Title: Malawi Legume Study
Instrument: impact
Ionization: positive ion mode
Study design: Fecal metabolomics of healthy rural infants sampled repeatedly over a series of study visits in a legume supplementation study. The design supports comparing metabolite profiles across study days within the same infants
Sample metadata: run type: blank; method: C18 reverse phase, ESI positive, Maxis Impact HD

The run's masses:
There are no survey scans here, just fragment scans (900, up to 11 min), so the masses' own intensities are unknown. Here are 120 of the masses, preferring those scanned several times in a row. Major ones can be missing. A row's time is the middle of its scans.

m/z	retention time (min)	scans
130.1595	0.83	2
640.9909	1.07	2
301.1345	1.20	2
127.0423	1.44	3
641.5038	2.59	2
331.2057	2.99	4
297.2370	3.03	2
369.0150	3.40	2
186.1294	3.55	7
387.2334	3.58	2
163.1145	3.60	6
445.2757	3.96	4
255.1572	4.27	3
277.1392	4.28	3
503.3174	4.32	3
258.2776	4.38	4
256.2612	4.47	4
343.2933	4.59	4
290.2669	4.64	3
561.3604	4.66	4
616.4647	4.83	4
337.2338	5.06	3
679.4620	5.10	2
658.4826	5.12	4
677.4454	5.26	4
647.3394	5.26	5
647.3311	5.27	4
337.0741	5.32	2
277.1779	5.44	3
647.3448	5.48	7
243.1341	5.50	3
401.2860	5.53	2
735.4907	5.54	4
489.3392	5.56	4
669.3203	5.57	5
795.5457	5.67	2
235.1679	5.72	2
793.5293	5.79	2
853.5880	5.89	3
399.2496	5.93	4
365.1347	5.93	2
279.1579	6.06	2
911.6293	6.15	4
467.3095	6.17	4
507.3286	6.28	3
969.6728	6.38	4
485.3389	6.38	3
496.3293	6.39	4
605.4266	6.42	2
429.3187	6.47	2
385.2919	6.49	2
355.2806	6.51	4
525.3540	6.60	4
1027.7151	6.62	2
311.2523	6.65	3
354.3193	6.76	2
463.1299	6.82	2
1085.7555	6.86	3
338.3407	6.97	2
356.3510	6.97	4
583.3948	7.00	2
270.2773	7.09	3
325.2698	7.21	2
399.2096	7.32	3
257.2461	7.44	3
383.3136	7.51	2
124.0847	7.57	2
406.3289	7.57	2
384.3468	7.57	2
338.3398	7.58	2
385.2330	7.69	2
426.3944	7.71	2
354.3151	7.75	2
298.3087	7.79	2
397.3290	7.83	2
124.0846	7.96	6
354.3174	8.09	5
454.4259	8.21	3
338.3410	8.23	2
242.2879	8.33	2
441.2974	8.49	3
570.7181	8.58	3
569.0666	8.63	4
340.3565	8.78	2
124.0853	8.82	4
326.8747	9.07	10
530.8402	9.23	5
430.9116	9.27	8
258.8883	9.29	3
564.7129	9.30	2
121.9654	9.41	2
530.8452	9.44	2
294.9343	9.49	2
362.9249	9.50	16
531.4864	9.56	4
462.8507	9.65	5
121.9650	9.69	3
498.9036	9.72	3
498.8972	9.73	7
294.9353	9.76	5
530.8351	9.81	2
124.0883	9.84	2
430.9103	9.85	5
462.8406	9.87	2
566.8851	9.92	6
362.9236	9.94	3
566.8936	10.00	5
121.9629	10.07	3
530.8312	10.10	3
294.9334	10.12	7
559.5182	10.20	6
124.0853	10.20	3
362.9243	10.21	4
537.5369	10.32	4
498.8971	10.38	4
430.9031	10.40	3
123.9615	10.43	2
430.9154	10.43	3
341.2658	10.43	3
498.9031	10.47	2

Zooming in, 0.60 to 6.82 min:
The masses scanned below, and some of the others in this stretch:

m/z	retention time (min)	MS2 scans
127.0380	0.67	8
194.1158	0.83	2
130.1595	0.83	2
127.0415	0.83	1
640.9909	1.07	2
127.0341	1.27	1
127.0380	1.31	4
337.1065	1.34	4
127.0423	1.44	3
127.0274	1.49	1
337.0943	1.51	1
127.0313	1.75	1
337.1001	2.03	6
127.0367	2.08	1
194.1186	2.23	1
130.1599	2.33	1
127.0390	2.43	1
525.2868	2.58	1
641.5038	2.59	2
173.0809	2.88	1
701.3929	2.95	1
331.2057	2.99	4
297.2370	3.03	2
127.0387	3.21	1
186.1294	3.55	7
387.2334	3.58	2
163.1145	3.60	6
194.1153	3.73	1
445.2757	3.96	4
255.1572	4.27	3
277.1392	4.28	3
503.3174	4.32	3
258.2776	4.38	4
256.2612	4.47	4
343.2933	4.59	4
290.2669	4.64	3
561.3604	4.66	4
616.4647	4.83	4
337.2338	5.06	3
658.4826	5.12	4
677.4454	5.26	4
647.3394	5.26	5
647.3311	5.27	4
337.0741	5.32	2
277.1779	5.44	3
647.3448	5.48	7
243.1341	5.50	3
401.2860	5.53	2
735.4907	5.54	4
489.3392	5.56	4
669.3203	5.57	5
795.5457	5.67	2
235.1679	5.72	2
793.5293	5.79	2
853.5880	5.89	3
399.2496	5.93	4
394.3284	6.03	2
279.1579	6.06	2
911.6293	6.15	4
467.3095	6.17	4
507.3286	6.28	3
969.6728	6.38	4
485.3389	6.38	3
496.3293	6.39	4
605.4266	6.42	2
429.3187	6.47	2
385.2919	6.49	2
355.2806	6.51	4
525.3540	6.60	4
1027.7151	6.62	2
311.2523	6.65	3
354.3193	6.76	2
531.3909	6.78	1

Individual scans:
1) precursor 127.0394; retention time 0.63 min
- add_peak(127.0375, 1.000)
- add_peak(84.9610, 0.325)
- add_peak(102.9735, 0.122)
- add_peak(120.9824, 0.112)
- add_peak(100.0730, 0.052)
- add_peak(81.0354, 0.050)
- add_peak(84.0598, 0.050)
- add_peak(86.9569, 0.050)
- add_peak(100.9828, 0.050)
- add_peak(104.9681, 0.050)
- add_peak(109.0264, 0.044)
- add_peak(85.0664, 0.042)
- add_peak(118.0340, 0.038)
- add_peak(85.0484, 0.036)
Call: Likely inorganic or metal-containing ion. Estimated probability 0.80.

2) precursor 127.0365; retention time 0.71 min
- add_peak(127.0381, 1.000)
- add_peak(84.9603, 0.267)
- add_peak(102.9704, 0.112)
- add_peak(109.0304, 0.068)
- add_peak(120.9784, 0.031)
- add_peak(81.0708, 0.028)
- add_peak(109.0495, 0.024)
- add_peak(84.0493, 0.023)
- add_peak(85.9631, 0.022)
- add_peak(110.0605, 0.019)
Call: Likely inorganic or metal-containing ion. Estimated probability 0.80.

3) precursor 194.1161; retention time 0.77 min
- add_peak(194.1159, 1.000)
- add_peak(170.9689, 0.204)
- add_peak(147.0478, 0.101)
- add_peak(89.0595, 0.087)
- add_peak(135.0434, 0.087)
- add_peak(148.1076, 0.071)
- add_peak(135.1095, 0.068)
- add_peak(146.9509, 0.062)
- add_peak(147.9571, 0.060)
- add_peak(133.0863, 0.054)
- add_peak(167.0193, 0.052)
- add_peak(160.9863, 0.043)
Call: Tentative composition C11H16NO2+. A better scan would help confirm this.

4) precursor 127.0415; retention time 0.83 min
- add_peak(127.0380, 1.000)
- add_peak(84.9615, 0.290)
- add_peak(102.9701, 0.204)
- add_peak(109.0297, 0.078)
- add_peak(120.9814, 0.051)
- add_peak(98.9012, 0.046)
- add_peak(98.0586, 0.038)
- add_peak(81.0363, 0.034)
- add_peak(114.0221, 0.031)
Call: Losses from the precursor: CH2O2 to 81.0363. Low-mass fragments fit 109.0297 C6H5O2+.

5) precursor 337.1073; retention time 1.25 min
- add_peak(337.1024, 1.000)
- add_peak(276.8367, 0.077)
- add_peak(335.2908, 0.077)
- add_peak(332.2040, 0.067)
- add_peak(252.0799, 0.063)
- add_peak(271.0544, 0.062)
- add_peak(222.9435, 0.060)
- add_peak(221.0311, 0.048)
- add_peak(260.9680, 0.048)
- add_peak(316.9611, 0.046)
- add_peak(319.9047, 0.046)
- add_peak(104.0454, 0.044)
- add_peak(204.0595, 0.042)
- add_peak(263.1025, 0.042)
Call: Tentative composition C18H18NaO5+. Another ion of the same compound would help confirm this.

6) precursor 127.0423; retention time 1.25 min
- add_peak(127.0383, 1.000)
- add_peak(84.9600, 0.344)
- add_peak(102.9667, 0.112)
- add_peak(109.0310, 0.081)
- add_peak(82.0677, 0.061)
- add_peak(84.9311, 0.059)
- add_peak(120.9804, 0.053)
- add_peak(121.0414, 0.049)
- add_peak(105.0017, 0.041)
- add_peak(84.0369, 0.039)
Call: Losses from the precursor: H2O to 109.0310, HNCO to 84.0369.

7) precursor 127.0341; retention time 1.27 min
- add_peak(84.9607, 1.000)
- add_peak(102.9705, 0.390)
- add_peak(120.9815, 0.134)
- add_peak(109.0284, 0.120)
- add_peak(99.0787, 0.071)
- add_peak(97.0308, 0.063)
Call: Likely inorganic or metal-containing ion. Estimated probability 0.80.

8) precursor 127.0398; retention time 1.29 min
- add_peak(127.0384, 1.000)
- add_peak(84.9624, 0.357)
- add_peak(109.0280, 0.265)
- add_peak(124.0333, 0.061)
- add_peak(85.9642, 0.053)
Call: Tentative composition C6H7O3+.

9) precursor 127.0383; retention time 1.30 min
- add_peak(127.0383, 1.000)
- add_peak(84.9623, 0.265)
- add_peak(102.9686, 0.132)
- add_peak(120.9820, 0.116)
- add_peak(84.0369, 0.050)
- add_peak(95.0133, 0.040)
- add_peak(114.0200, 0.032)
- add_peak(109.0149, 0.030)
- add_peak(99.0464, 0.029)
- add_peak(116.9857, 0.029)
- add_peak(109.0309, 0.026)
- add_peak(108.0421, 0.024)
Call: Likely inorganic or metal-containing ion. Estimated probability 0.80.

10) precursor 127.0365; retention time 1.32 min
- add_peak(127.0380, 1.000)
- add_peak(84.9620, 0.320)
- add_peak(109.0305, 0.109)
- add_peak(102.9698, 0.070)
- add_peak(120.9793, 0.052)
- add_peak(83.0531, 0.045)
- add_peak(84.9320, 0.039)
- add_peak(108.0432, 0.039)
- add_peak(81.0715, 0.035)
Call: Likely inorganic or metal-containing ion. Estimated probability 0.80.

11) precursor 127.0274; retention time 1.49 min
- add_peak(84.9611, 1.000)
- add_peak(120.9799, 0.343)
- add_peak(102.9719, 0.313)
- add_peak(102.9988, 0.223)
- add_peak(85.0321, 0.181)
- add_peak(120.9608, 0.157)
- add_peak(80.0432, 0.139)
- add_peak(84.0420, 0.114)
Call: Likely inorganic or metal-containing ion. Estimated probability 0.80.

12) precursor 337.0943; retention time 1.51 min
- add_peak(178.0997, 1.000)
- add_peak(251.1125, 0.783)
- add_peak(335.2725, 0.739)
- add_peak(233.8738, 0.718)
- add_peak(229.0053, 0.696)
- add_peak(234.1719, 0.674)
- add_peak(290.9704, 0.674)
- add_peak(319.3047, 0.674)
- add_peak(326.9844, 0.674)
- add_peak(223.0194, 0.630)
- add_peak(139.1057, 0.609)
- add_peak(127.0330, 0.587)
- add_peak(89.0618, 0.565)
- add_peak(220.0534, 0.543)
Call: Tentative composition C16H18ClN2O4+. A better scan would help confirm this.

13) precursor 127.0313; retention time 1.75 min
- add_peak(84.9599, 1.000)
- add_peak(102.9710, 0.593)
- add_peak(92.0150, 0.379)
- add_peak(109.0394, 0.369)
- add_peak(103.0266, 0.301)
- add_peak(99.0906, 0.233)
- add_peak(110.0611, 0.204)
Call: Unassigned.

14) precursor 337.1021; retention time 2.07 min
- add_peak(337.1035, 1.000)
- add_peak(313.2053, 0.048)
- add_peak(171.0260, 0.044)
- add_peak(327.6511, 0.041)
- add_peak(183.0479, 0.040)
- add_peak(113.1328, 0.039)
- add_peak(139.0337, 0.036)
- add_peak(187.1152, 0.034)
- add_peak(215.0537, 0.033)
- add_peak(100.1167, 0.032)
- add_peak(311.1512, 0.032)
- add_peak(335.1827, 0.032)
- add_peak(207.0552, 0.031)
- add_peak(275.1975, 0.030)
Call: Tentative composition C18H18NaO5+. Another ion of the same compound would help confirm this.

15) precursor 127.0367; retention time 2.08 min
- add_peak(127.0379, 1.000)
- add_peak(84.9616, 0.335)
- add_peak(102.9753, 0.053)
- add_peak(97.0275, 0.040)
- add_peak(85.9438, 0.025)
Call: Likely inorganic or metal-containing ion. A better scan would help confirm this. Estimated probability 0.57.

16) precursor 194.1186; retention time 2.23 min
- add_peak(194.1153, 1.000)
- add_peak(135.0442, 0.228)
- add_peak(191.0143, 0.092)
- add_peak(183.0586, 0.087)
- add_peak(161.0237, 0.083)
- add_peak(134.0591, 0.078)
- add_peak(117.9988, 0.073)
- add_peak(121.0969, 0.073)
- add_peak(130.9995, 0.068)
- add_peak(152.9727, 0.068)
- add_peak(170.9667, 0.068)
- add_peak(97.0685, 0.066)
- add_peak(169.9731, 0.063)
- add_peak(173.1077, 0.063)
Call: Losses from the precursor: C3H9N to 135.0442.

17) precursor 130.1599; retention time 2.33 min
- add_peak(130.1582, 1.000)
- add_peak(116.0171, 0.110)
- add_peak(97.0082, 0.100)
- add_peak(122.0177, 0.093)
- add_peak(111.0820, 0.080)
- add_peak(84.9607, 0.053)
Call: Tentative composition C8H20N+.

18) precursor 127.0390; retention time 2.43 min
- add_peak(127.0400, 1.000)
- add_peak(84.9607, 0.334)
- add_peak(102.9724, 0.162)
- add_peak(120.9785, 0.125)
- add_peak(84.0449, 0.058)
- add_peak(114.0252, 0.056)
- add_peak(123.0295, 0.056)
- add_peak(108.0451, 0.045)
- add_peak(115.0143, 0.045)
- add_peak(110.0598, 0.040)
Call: Likely inorganic or metal-containing ion. Estimated probability 0.80.

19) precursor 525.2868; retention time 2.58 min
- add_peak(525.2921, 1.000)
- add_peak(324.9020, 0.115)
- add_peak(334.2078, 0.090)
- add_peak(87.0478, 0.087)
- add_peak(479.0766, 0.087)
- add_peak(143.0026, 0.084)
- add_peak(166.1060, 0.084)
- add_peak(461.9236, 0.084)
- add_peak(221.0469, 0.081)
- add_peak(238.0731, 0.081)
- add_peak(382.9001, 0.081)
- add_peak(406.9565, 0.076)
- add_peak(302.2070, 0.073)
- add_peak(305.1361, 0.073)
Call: Tentative composition C22H46NaO12+. Another ion of the same compound would help confirm this.

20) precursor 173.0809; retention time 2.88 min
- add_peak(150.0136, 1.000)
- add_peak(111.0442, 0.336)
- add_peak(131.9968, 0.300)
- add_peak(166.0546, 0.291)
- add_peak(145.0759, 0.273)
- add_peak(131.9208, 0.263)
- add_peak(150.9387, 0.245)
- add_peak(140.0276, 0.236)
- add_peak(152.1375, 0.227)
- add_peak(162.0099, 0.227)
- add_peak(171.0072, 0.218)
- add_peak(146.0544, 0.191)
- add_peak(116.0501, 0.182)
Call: Low-mass fragments fit 145.0759 C9H9N2+, 116.0501 C8H6N+.

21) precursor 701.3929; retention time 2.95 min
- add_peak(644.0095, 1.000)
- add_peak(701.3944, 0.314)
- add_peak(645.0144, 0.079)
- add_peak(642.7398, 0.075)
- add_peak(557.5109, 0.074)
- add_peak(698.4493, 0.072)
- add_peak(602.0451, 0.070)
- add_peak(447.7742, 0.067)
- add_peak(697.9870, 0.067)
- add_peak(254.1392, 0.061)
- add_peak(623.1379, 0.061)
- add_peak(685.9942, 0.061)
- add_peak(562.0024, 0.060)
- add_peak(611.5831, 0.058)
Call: Tentative composition C30H62NaO16+. Another ion of the same compound would help confirm this. Some main peaks are unassigned, so the spectrum may be mixed.

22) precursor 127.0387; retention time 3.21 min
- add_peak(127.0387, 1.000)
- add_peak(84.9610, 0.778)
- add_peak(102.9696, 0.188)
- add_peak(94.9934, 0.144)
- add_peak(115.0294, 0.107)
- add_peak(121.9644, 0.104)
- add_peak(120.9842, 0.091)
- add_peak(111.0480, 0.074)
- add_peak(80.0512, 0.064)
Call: Likely inorganic or metal-containing ion. Estimated probability 0.80.

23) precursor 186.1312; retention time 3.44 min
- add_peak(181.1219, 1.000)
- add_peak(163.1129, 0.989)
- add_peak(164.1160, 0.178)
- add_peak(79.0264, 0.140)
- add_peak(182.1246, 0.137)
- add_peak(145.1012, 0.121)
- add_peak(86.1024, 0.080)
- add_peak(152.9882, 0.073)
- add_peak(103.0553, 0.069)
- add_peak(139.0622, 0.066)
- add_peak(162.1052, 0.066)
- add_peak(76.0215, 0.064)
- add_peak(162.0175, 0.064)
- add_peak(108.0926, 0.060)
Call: Not annotated.

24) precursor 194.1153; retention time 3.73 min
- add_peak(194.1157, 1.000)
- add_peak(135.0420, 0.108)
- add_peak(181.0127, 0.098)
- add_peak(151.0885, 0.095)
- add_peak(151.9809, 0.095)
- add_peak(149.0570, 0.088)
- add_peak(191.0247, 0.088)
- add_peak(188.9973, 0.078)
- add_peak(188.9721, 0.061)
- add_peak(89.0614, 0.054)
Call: Ion C9H17NNaO2+, likely [M+Na]+ of C9H17NO2; structure open.

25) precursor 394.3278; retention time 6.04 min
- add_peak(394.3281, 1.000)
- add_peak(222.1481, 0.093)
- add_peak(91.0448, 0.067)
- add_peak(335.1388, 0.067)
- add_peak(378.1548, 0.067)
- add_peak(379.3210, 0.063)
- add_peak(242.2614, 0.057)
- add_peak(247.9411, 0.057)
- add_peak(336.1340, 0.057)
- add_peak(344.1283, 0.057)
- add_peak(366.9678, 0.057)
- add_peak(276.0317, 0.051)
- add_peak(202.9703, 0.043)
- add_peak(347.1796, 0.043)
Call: Tentative composition C22H45NNaO3+. Another ion of the same compound would help confirm this.

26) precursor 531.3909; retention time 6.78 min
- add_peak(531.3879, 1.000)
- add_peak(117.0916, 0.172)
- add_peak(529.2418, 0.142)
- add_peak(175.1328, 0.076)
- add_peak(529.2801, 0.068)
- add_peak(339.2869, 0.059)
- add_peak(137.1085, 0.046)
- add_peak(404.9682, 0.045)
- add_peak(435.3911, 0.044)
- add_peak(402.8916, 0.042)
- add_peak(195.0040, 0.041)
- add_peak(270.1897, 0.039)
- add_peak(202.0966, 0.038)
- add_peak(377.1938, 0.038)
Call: Low-mass fragments fit 137.1085 C8H13N2+.

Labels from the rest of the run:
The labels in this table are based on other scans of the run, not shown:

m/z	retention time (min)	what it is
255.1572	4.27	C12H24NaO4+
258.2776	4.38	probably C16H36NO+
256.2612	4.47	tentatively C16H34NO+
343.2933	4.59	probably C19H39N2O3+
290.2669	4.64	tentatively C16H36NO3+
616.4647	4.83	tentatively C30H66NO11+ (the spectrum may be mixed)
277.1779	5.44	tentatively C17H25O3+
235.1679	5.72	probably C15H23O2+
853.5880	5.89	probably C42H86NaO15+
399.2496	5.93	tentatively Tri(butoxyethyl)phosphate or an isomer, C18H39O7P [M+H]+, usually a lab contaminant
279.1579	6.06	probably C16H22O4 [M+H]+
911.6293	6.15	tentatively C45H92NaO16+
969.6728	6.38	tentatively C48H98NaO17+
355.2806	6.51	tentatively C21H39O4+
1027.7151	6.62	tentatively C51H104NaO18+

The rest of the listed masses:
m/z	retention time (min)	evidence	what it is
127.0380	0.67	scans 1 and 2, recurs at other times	probably an inorganic or metal-containing ion (perhaps background, or a peak's tail)
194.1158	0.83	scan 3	tentatively C11H16NO2+
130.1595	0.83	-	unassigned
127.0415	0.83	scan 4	unassigned
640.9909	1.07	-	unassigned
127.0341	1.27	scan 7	probably an inorganic or metal-containing ion
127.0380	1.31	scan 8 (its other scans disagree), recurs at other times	tentatively C6H7O3+ (perhaps background, or a peak's tail)
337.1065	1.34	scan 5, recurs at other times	tentatively C18H18NaO5+ (perhaps background, or a peak's tail)
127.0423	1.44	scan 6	unassigned
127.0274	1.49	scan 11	probably an inorganic or metal-containing ion
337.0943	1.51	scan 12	tentatively C16H18ClN2O4+
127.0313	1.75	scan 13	unassigned
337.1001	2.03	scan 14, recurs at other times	tentatively C18H18NaO5+ (perhaps background, or a peak's tail)
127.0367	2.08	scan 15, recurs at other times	probably an inorganic or metal-containing ion (perhaps background, or a peak's tail)
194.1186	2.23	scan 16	unassigned
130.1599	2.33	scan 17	tentatively C8H20N+
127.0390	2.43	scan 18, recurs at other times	probably an inorganic or metal-containing ion (perhaps background, or a peak's tail)
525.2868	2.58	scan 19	tentatively C22H46NaO12+
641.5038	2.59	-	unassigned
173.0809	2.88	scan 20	unassigned
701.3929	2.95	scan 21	tentatively C30H62NaO16+ (the spectrum may be mixed)
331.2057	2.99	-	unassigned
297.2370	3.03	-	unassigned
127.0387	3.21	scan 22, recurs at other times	probably an inorganic or metal-containing ion (perhaps background, or a peak's tail)
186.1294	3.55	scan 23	unassigned
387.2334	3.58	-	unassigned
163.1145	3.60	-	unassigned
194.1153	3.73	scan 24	probably C9H17NO2 [M+Na]+
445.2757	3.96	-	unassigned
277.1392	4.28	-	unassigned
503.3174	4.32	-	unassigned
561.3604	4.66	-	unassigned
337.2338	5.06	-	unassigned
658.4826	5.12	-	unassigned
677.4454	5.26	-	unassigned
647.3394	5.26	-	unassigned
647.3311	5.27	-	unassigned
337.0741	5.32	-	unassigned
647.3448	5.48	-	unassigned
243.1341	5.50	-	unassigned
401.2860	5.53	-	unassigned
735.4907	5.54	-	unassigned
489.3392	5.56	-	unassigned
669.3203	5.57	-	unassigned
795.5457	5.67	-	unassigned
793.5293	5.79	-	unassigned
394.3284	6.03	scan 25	tentatively C22H45NNaO3+
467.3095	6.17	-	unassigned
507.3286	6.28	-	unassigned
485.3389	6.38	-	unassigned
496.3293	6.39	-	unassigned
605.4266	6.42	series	probably a PEG-type polymer or detergent, in a series 44.026 Da apart in neutral mass
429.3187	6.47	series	probably a PEG-type polymer or detergent, in a series 44.026 Da apart in neutral mass
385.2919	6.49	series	probably a PEG-type polymer or detergent, in a series 44.026 Da apart in neutral mass
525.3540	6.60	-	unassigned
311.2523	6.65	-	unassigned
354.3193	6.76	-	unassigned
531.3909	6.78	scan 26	unassigned